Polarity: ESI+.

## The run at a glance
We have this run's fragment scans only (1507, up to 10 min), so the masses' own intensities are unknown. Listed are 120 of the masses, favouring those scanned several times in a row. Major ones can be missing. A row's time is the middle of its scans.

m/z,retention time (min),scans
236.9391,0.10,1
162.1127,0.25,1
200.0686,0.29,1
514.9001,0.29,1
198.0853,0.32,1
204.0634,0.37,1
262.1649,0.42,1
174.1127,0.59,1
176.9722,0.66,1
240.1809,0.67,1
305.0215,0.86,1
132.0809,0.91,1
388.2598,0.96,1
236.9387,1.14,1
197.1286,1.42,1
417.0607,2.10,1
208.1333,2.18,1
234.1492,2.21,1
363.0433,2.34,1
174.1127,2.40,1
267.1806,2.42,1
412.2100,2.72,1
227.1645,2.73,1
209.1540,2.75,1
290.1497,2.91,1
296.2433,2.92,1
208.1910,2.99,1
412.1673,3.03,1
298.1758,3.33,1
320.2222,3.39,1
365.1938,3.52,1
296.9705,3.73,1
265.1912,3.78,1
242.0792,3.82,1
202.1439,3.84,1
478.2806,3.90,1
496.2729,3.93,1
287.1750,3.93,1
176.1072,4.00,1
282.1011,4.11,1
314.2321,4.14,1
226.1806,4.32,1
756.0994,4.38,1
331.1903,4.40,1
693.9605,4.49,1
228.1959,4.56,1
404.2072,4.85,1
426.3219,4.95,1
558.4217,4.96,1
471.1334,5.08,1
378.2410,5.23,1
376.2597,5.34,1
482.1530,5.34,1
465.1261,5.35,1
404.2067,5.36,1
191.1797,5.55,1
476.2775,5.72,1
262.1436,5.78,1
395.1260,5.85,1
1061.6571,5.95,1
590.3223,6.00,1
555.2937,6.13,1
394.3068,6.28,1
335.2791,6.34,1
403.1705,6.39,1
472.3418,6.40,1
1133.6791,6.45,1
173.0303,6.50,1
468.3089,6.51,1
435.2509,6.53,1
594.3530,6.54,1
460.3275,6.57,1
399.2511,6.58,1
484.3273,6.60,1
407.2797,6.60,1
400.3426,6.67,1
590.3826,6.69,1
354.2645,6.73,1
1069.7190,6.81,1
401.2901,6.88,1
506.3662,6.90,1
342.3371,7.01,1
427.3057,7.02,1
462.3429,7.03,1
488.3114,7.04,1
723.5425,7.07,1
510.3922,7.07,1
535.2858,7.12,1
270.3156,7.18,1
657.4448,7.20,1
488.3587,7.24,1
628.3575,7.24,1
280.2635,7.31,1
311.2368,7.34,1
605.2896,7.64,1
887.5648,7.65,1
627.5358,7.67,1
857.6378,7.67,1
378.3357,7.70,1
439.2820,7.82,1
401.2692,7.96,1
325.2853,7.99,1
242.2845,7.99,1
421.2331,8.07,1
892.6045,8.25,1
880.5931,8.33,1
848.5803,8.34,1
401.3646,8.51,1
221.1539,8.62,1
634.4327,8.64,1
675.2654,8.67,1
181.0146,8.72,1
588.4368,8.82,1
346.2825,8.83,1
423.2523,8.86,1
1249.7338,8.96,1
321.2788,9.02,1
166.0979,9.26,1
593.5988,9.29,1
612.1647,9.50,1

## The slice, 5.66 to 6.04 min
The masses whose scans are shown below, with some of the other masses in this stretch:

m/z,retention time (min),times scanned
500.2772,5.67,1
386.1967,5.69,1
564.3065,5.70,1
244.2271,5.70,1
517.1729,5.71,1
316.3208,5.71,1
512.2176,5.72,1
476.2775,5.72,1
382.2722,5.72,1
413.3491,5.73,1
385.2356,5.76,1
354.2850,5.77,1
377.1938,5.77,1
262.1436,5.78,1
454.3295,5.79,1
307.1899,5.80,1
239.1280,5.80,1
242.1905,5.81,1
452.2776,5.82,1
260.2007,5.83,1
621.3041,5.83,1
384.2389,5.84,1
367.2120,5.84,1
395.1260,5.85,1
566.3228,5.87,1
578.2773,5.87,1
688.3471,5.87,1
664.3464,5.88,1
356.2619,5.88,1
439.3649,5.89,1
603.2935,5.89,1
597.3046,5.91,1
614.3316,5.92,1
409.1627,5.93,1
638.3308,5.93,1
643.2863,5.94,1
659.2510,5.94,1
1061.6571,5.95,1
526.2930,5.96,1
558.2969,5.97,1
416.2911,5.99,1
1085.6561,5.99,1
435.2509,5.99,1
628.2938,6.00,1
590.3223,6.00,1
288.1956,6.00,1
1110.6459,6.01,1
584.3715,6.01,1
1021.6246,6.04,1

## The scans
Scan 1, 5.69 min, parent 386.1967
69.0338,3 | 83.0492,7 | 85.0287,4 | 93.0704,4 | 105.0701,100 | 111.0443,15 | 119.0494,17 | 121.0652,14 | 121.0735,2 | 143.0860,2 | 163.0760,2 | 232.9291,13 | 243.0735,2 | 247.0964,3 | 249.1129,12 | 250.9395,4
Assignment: Composition C22H28NO5+; not identified further.
Assigned peaks: 83.0492 C5H7O+; 85.0287 C4H5O2+; 105.0701 C8H9+; 111.0443 C6H7O2+; 119.0494 C8H7O+; 121.0652 C8H9O+; 249.1129 C14H17O4+

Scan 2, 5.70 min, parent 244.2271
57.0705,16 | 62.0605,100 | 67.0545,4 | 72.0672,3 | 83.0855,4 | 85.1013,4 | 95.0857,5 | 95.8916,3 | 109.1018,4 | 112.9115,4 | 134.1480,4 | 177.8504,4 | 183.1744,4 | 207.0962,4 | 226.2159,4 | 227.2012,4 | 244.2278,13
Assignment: Neutral formula C14H29NO2 ([M+H]+); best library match N-lauroylethanolamine, SMILES O=C(CCCCCCCCCCC)NCCO. Shorthand NAE 12:0. Branching and double-bond position are not determined by this spectrum.
Assigned peaks: 57.0705 C4H9+; 62.0605 C2H8NO+; 67.0545 C5H7+; 95.0857 C7H11+; 109.1018 C8H13+; 183.1744 C12H23O+; 226.2159 C14H28NO+; 227.2012 C14H27O2+; 244.2278 C14H30NO2+ (precursor)

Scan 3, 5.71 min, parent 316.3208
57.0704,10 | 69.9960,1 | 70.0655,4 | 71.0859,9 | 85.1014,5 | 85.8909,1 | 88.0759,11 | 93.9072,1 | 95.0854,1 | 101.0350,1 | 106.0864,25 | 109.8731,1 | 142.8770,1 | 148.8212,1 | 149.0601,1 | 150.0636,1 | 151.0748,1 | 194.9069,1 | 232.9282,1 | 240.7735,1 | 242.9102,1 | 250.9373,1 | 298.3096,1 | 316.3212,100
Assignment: Composition C19H42NO2+; not identified further.
Assigned peaks: 57.0704 C4H9+; 71.0859 C5H11+; 85.1014 C6H13+; 95.0854 C7H11+; 316.3212 C19H42NO2+ (precursor)

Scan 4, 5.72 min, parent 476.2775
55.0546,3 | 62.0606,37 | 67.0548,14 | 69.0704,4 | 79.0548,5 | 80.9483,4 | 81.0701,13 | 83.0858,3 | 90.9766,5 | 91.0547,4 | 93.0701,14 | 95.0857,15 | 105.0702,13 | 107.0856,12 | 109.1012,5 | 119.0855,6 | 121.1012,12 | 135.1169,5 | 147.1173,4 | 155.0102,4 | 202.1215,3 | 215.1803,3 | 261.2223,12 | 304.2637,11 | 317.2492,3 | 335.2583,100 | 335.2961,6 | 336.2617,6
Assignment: Lipid: LPE 18:3 (C23H42NO7P, [M+H]+).
Assigned peaks: 62.0606 C2H8NO+; 67.0548 C5H7+; 69.0704 C5H9+; 79.0548 C6H7+; 81.0701 C6H9+; 93.0701 C7H9+; 95.0857 C7H11+; 105.0702 C8H9+; 107.0856 C8H11+; 109.1012 C8H13+; 119.0855 C9H11+; 121.1012 C9H13+; 135.1169 C10H15+; 261.2223 C18H29O+; 304.2637 C20H34NO+; 335.2583 C21H35O3+; 335.2961 C22H39O2+

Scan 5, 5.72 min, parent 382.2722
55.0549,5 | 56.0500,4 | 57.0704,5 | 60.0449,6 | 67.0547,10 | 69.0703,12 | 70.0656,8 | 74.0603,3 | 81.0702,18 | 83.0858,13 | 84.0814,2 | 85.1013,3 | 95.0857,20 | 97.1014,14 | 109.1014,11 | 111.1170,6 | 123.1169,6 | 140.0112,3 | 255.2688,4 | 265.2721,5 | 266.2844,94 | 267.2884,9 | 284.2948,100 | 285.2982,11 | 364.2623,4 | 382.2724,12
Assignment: Level 3: C18H40NO5P | [M+H]+ | SPBP 18:0;O2 or isomer.
Assigned peaks: 60.0449 C2H6NO+; 81.0702 C6H9+; 95.0857 C7H11+; 111.1170 C8H15+; 255.2688 C17H35O+; 284.2948 C18H38NO+; 364.2623 C18H39NO4P+; 382.2724 C18H41NO5P+ (precursor)

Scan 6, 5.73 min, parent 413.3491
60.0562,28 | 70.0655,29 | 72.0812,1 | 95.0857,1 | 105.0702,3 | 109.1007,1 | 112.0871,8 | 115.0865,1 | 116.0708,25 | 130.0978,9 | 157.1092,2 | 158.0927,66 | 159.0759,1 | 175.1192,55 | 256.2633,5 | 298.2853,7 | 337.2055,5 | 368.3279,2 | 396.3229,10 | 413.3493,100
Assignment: Formula C22H44N4O3, ion [M+H]+. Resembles C16:0 N-Acyl Arginine (CCCCCCCCCCCCCCCC(=O)NC(CCCNC(=N)N)C(=O)O) but not peak for peak; possibly an isomer. The spectrum does not place double bonds or branches.
Assigned peaks: 70.0655 C4H8N+; 72.0812 C4H10N+; 95.0857 C7H11+; 109.1007 C8H13+; 112.0871 C5H10N3+; 115.0865 C5H11N2O+; 116.0708 C5H10NO2+; 130.0978 C5H12N3O+; 157.1092 C6H13N4O+; 158.0927 C6H12N3O2+; 159.0759 C6H11N2O3+; 175.1192 C6H15N4O2+; 256.2633 C16H34NO+; 396.3229 C22H42N3O3+; 413.3493 C22H45N4O3+ (precursor)

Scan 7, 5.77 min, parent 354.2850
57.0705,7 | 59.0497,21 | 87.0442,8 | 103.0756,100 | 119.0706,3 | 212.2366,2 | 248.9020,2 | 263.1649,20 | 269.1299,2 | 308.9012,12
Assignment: Likely formula C17H36O6 ([M+NH4]+, ion C17H40NO6+).
Assigned peaks: 57.0705 C4H9+; 59.0497 C3H7O+; 87.0442 C4H7O2+; 103.0756 C5H11O2+
Ranked candidates for C17H36O6 [M+NH4]+: CCCCOCCOCCOCOCCOCCOCCCC 40%; other 60%

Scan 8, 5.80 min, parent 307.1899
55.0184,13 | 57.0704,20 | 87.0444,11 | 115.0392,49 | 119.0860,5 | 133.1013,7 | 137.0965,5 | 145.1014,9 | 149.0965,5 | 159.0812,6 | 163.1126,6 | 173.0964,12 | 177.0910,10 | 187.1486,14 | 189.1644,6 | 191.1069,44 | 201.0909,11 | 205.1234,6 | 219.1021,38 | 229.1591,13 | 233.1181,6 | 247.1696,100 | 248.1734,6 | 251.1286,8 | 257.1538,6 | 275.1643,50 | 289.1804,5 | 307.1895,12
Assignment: Composition C18H27O4+; not identified further.
Assigned peaks: 55.0184 C3H3O+; 57.0704 C4H9+; 87.0444 C4H7O2+; 115.0392 C5H7O3+; 119.0860 C9H11+; 133.1013 C10H13+; 137.0965 C9H13O+; 145.1014 C11H13+; 149.0965 C10H13O+; 159.0812 C11H11O+; 163.1126 C11H15O+; 173.0964 C12H13O+; 177.0910 C11H13O2+; 187.1486 C14H19+; 189.1644 C14H21+; 191.1069 C12H15O2+; 205.1234 C13H17O2+; 219.1021 C13H15O3+; 229.1591 C16H21O+; 233.1181 C14H17O3+; 247.1696 C16H23O2+; 251.1286 C14H19O4+; 257.1538 C17H21O2+; 275.1643 C17H23O3+; 289.1804 C18H25O3+; 307.1895 C18H27O4+ (precursor)

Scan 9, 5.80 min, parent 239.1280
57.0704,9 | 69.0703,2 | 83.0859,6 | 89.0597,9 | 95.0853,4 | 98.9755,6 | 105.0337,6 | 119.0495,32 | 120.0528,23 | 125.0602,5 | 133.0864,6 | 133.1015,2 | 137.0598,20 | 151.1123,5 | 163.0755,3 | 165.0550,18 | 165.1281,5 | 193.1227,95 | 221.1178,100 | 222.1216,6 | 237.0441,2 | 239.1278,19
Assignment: Likely formula C13H18O4 ([M+H]+, ion C13H19O4+).
Assigned peaks: 57.0704 C4H9+; 83.0859 C6H11+; 89.0597 C4H9O2+; 105.0337 C7H5O+; 119.0495 C8H7O+; 125.0602 C7H9O2+; 133.0864 C6H13O3+; 137.0598 C8H9O2+; 151.1123 C10H15O+; 165.0550 C9H9O3+; 165.1281 C11H17O+; 193.1227 C12H17O2+; 221.1178 C13H17O3+; 239.1278 C13H19O4+ (precursor)

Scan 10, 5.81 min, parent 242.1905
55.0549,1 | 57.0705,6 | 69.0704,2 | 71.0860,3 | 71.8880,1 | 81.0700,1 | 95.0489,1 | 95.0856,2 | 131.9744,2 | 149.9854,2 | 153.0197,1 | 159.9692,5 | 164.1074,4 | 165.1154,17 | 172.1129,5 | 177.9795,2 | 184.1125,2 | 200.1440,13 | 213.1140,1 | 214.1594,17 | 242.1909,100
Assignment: Composition C17H24N+; not identified further. This ion alone may not settle the call.
Assigned peaks: 55.0549 C4H7+; 57.0705 C4H9+; 69.0704 C5H9+; 71.0860 C5H11+; 81.0700 C6H9+; 95.0856 C7H11+; 172.1129 C12H14N+; 184.1125 C13H14N+; 200.1440 C14H18N+; 214.1594 C15H20N+; 242.1909 C17H24N+ (precursor)

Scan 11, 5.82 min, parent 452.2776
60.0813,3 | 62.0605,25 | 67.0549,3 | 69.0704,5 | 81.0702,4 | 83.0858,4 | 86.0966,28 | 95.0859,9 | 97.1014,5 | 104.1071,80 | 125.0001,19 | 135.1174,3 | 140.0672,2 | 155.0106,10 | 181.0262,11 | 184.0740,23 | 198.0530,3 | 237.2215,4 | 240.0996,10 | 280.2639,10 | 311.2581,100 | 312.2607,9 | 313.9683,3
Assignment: Composition C21H43NO7P+; not identified further. Class: Glycerophospholipids.
Assigned peaks: 62.0605 C2H8NO+; 69.0704 C5H9+; 81.0702 C6H9+; 86.0966 C5H12N+; 95.0859 C7H11+; 97.1014 C7H13+; 104.1071 C5H14NO+; 125.0001 C2H6O4P+; 155.0106 C3H8O5P+; 181.0262 C5H10O5P+; 184.0740 C5H15NO4P+; 237.2215 C16H29O+; 240.0996 C8H19NO5P+; 280.2639 C18H34NO+; 311.2581 C19H35O3+

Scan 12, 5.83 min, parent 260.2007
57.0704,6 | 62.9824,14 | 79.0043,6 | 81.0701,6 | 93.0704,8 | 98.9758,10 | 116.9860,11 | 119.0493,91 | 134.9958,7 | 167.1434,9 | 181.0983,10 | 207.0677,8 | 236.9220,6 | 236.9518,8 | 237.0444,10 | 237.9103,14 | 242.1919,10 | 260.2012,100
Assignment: Composition C17H26NO+; not identified further.
Assigned peaks: 57.0704 C4H9+; 81.0701 C6H9+; 93.0704 C7H9+; 119.0493 C8H7O+; 167.1434 C11H19O+; 260.2012 C17H26NO+ (precursor)

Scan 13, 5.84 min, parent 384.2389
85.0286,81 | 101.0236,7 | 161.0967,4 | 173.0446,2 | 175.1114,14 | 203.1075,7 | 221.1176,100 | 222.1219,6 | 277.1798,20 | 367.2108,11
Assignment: Best ion formula, uncertain: C20H34NO6+.
Assigned peaks: 85.0286 C4H5O2+; 101.0236 C4H5O3+; 175.1114 C12H15O+; 203.1075 C13H15O2+; 221.1176 C13H17O3+; 277.1798 C17H25O3+; 367.2108 C20H31O6+

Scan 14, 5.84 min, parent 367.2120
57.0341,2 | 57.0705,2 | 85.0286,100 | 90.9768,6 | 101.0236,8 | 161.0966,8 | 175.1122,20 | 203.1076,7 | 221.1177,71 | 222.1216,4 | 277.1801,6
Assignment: Best ion formula, uncertain: C20H31O6+.
Assigned peaks: 85.0286 C4H5O2+; 101.0236 C4H5O3+; 161.0966 C11H13O+; 175.1122 C12H15O+; 203.1076 C13H15O2+; 221.1177 C13H17O3+; 277.1801 C17H25O3+

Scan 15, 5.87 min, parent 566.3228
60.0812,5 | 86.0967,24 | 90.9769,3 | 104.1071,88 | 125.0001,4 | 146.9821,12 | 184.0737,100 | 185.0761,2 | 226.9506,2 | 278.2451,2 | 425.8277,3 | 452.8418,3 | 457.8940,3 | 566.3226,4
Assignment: Composition C28H50NNaO7P+; not identified further. Class: Glycerophospholipids.
Assigned peaks: 60.0812 C3H10N+; 86.0967 C5H12N+; 104.1071 C5H14NO+; 146.9821 C2H5NaO4P+; 566.3226 C28H50NNaO7P+ (precursor)

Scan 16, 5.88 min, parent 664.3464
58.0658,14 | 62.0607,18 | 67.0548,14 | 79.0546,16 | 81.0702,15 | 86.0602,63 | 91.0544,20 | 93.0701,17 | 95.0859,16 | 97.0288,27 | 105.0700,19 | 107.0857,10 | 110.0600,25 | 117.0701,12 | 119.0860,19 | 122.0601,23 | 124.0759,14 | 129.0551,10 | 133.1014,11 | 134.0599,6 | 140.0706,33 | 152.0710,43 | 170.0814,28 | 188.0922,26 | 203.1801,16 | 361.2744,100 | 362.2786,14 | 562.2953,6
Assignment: Likely formula C31H54NO12P ([M+H]+, ion C31H55NO12P+).
Assigned peaks: 58.0658 C3H8N+; 62.0607 C2H8NO+; 67.0548 C5H7+; 79.0546 C6H7+; 81.0702 C6H9+; 86.0602 C4H8NO+; 91.0544 C7H7+; 93.0701 C7H9+; 95.0859 C7H11+; 97.0288 C5H5O2+; 105.0700 C8H9+; 107.0857 C8H11+; 110.0600 C6H8NO+; 117.0701 C9H9+; 119.0860 C9H11+; 122.0601 C7H8NO+; 124.0759 C7H10NO+; 129.0551 C6H9O3+; 133.1014 C10H13+; 134.0599 C8H8NO+; 140.0706 C7H10NO2+; 152.0710 C8H10NO2+; 170.0814 C8H12NO3+; 188.0922 C8H14NO4+; 203.1801 C15H23+; 361.2744 C23H37O3+; 562.2953 C30H45NO7P+
Ranked candidates for C31H54NO12P [M+H]+: CCCCCC=CCC=CCC=CCC=CCCCC(=O)OC(CO)COP(=O)(O)OCCNCC1(O)OCC(O)C(O)C1O (in silico) 14%; CCCCCC=CCC=CCC=CCC=CCCCC(=O)OCC(O)COP(=O)(O)OCCNCC1(O)OCC(O)C(O)C1O (in silico) 8%; other 78%

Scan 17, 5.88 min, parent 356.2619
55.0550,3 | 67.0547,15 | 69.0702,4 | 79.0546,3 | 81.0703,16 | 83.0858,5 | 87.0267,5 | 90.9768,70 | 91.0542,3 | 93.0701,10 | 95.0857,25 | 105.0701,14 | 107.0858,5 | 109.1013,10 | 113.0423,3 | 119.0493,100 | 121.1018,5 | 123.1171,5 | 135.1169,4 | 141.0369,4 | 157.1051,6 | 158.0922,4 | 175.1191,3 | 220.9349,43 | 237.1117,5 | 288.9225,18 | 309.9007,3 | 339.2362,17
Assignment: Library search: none. No confident formula. Mass differences fit NH3 to 339.2362. Low-mass fragments fit 109.1013 C8H13+, 107.0858 C8H11+, 105.0701 C8H9+, 95.0857 C7H11+, 93.0701 C7H9+, 83.0858 C6H11+, 81.0703 C6H9+, 67.0547 C5H7+.

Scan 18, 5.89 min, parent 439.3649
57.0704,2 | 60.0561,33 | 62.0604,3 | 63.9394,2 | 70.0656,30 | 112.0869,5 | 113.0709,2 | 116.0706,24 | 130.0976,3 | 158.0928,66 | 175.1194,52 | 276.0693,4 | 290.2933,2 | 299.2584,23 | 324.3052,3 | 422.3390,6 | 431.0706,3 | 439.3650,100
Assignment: Probably FA 18:1 amide of arginine, C24H46N4O3, as [M+H]+.
Assigned peaks: 70.0656 C4H8N+; 112.0869 C5H10N3+; 116.0706 C5H10NO2+; 130.0976 C5H12N3O+; 158.0928 C6H12N3O2+; 175.1194 C6H15N4O2+; 299.2584 C18H35O3+; 422.3390 C24H44N3O3+; 439.3650 C24H47N4O3+ (precursor)

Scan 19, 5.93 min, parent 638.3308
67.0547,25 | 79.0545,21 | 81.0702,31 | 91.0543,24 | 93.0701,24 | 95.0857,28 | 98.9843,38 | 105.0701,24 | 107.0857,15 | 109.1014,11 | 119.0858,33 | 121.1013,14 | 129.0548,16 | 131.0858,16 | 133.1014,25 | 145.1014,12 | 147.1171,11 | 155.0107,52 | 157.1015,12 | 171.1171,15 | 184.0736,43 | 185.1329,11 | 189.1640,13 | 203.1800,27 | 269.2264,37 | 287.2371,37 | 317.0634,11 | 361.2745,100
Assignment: Composition C29H53NO12P+; not identified further.
Assigned peaks: 67.0547 C5H7+; 79.0545 C6H7+; 81.0702 C6H9+; 91.0543 C7H7+; 93.0701 C7H9+; 95.0857 C7H11+; 98.9843 H4O4P+; 105.0701 C8H9+; 107.0857 C8H11+; 109.1014 C8H13+; 119.0858 C9H11+; 121.1013 C9H13+; 129.0548 C6H9O3+; 131.0858 C10H11+; 133.1014 C10H13+; 145.1014 C11H13+; 147.1171 C11H15+; 155.0107 C3H8O5P+; 157.1015 C12H13+; 171.1171 C13H15+; 184.0736 C5H15NO4P+; 185.1329 C14H17+; 189.1640 C14H21+; 203.1800 C15H23+; 269.2264 C20H29+; 287.2371 C20H31O+; 317.0634 C9H18O10P+; 361.2745 C23H37O3+

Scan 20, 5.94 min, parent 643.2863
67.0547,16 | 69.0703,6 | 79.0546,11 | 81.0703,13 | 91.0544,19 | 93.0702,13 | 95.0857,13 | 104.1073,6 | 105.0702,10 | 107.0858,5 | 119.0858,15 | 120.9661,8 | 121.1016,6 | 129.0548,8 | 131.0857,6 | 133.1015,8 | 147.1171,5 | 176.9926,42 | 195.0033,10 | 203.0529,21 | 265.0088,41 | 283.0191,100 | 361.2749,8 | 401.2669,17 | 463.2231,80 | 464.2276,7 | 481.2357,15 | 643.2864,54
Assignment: A weak lead: LPI 20:4, C29H49O12P, [M+Na]+.
Assigned peaks: 67.0547 C5H7+; 69.0703 C5H9+; 79.0546 C6H7+; 81.0703 C6H9+; 91.0544 C7H7+; 93.0702 C7H9+; 95.0857 C7H11+; 105.0702 C8H9+; 107.0858 C8H11+; 119.0858 C9H11+; 121.1016 C9H13+; 129.0548 C6H9O3+; 131.0857 C10H11+; 133.1015 C10H13+; 147.1171 C11H15+; 176.9926 C3H7NaO5P+; 195.0033 C3H9NaO6P+; 203.0529 C6H12NaO6+; 265.0088 C6H11NaO8P+; 283.0191 C6H13NaO9P+; 361.2749 C23H37O3+; 463.2231 C23H37NaO6P+; 481.2357 C25H38O7P+; 643.2864 C29H49NaO12P+ (precursor)

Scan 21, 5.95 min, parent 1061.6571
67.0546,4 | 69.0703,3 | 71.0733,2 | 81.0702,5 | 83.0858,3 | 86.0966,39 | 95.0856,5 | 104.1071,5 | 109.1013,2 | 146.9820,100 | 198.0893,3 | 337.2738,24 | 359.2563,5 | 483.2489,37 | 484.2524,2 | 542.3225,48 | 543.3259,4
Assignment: Composition C52H100N2NaO14P2+; not identified further.
Assigned peaks: 81.0702 C6H9+; 86.0966 C5H12N+; 95.0856 C7H11+; 104.1071 C5H14NO+; 146.9820 C2H5NaO4P+; 359.2563 C21H36NaO3+

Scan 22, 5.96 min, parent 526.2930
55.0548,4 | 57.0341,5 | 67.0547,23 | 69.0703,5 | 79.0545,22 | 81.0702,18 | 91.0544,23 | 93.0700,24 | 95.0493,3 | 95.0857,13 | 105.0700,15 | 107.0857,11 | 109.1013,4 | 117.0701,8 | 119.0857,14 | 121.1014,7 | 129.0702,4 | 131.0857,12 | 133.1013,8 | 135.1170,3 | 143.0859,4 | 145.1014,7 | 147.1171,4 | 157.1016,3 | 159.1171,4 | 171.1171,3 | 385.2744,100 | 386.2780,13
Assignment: [M+H]+ of LPE 22:6, C27H44NO7P (rule-based lipid annotation).
Assigned peaks: 55.0548 C4H7+; 57.0341 C3H5O+; 67.0547 C5H7+; 69.0703 C5H9+; 79.0545 C6H7+; 81.0702 C6H9+; 91.0544 C7H7+; 93.0700 C7H9+; 95.0857 C7H11+; 105.0700 C8H9+; 107.0857 C8H11+; 109.1013 C8H13+; 117.0701 C9H9+; 119.0857 C9H11+; 121.1014 C9H13+; 129.0702 C10H9+; 131.0857 C10H11+; 133.1013 C10H13+; 143.0859 C11H11+; 145.1014 C11H13+; 159.1171 C12H15+; 385.2744 C25H37O3+

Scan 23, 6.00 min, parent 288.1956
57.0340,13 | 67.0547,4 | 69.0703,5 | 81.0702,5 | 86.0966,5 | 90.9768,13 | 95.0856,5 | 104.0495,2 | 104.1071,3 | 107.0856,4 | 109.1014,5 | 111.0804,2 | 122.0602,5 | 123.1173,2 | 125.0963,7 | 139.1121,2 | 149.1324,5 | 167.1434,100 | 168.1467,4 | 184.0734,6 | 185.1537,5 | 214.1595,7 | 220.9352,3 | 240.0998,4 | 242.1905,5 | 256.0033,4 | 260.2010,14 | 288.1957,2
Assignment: Best ion formula, uncertain: C18H26NO2+.
Assigned peaks: 57.0340 C3H5O+; 67.0547 C5H7+; 69.0703 C5H9+; 81.0702 C6H9+; 86.0966 C5H12N+; 95.0856 C7H11+; 109.1014 C8H13+; 122.0602 C7H8NO+; 125.0963 C8H13O+; 149.1324 C11H17+; 167.1434 C11H19O+; 185.1537 C11H21O2+; 214.1595 C15H20N+; 242.1905 C17H24N+; 260.2010 C17H26NO+; 288.1957 C18H26NO2+ (precursor)

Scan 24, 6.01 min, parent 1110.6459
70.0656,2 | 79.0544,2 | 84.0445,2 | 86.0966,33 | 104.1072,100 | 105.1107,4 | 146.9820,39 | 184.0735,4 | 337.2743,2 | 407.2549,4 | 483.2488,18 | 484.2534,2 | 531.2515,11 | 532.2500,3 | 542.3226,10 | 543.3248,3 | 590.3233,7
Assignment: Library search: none. No confident formula. Low-mass fragments fit 104.1072 C5H14NO+, 86.0966 C5H12N+. Often a marker: 104.1072 (choline); isomers are possible.

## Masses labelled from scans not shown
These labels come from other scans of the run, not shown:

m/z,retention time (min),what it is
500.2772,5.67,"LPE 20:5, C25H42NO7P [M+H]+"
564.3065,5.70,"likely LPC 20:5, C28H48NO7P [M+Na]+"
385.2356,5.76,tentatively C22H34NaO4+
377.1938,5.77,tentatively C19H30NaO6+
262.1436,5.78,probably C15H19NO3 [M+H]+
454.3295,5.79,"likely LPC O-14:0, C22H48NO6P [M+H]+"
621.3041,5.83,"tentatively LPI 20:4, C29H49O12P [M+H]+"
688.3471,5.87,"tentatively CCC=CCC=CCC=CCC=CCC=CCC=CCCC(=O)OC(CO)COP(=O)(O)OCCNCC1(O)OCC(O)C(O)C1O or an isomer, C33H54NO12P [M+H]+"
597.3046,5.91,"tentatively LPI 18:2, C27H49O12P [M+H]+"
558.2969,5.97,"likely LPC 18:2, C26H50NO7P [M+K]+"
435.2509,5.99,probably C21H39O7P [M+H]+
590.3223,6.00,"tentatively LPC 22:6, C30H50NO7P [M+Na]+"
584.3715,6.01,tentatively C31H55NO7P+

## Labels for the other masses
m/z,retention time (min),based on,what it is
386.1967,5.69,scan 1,C22H28NO5+
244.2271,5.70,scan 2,"putatively N-lauroylethanolamine or an isomer, C14H29NO2 [M+H]+"
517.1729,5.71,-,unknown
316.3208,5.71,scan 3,C19H42NO2+
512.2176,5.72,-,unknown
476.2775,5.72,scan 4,"LPE 18:3, C23H42NO7P [M+H]+"
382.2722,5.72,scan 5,"tentatively SPBP 18:0;O2 or an isomer, C18H40NO5P [M+H]+"
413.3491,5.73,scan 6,"tentatively C16:0 N-Acyl Arginine or an isomer, C22H44N4O3 [M+H]+"
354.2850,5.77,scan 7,probably C17H36O6 [M+NH4]+
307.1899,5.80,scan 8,C18H27O4+
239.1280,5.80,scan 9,probably C13H18O4 [M+H]+
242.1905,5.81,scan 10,probably C17H24N+
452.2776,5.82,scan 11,C21H43NO7P+
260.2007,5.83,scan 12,C17H26NO+
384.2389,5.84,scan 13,tentatively C20H34NO6+
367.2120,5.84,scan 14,tentatively C20H31O6+
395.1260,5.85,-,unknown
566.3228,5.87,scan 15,C28H50NNaO7P+
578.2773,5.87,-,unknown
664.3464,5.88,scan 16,probably C31H54NO12P [M+H]+
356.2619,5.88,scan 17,unknown
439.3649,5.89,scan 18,"likely FA 18:1 amide of arginine, C24H46N4O3 [M+H]+"
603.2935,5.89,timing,probably [M+H-H2O]+ of the molecule that gives 621.3041 (tentatively LPI 20:4)
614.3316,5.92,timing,probably [M+NH4]+ of the molecule that gives 597.3046 (tentatively LPI 18:2)
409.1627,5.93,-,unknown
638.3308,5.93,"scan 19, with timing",probably [M+NH4]+ of the molecule that gives 643.2863 (tentatively LPI 20:4)
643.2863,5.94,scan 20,"tentatively LPI 20:4, C29H49O12P [M+Na]+"
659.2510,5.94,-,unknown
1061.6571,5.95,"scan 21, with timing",probably [2M+Na]+ of the molecule that gives 558.2969 (likely LPC 18:2)
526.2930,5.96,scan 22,"LPE 22:6, C27H44NO7P [M+H]+"
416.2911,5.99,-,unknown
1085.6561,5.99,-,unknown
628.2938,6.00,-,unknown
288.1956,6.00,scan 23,tentatively C18H26NO2+
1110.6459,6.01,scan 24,unknown
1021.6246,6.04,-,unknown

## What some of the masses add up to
- At 5.83 min, 2 masses probably come from one molecule, tentatively LPI 20:4 (C29H49O12P): 621.3041 [M+H]+ and 603.2935 [M+H-H2O]+.
- At 5.91 min, 2 masses probably come from one molecule, tentatively LPI 18:2 (C27H49O12P): 597.3046 [M+H]+ and 614.3316 [M+NH4]+.
- At 5.94 min, 2 masses probably come from one molecule, tentatively LPI 20:4 (C29H49O12P): 643.2863 [M+Na]+ and 638.3308 [M+NH4]+.
- At 5.97 min, 2 masses probably come from one molecule, likely LPC 18:2 (C26H50NO7P): 558.2969 [M+K]+ and 1061.6571 [2M+Na]+.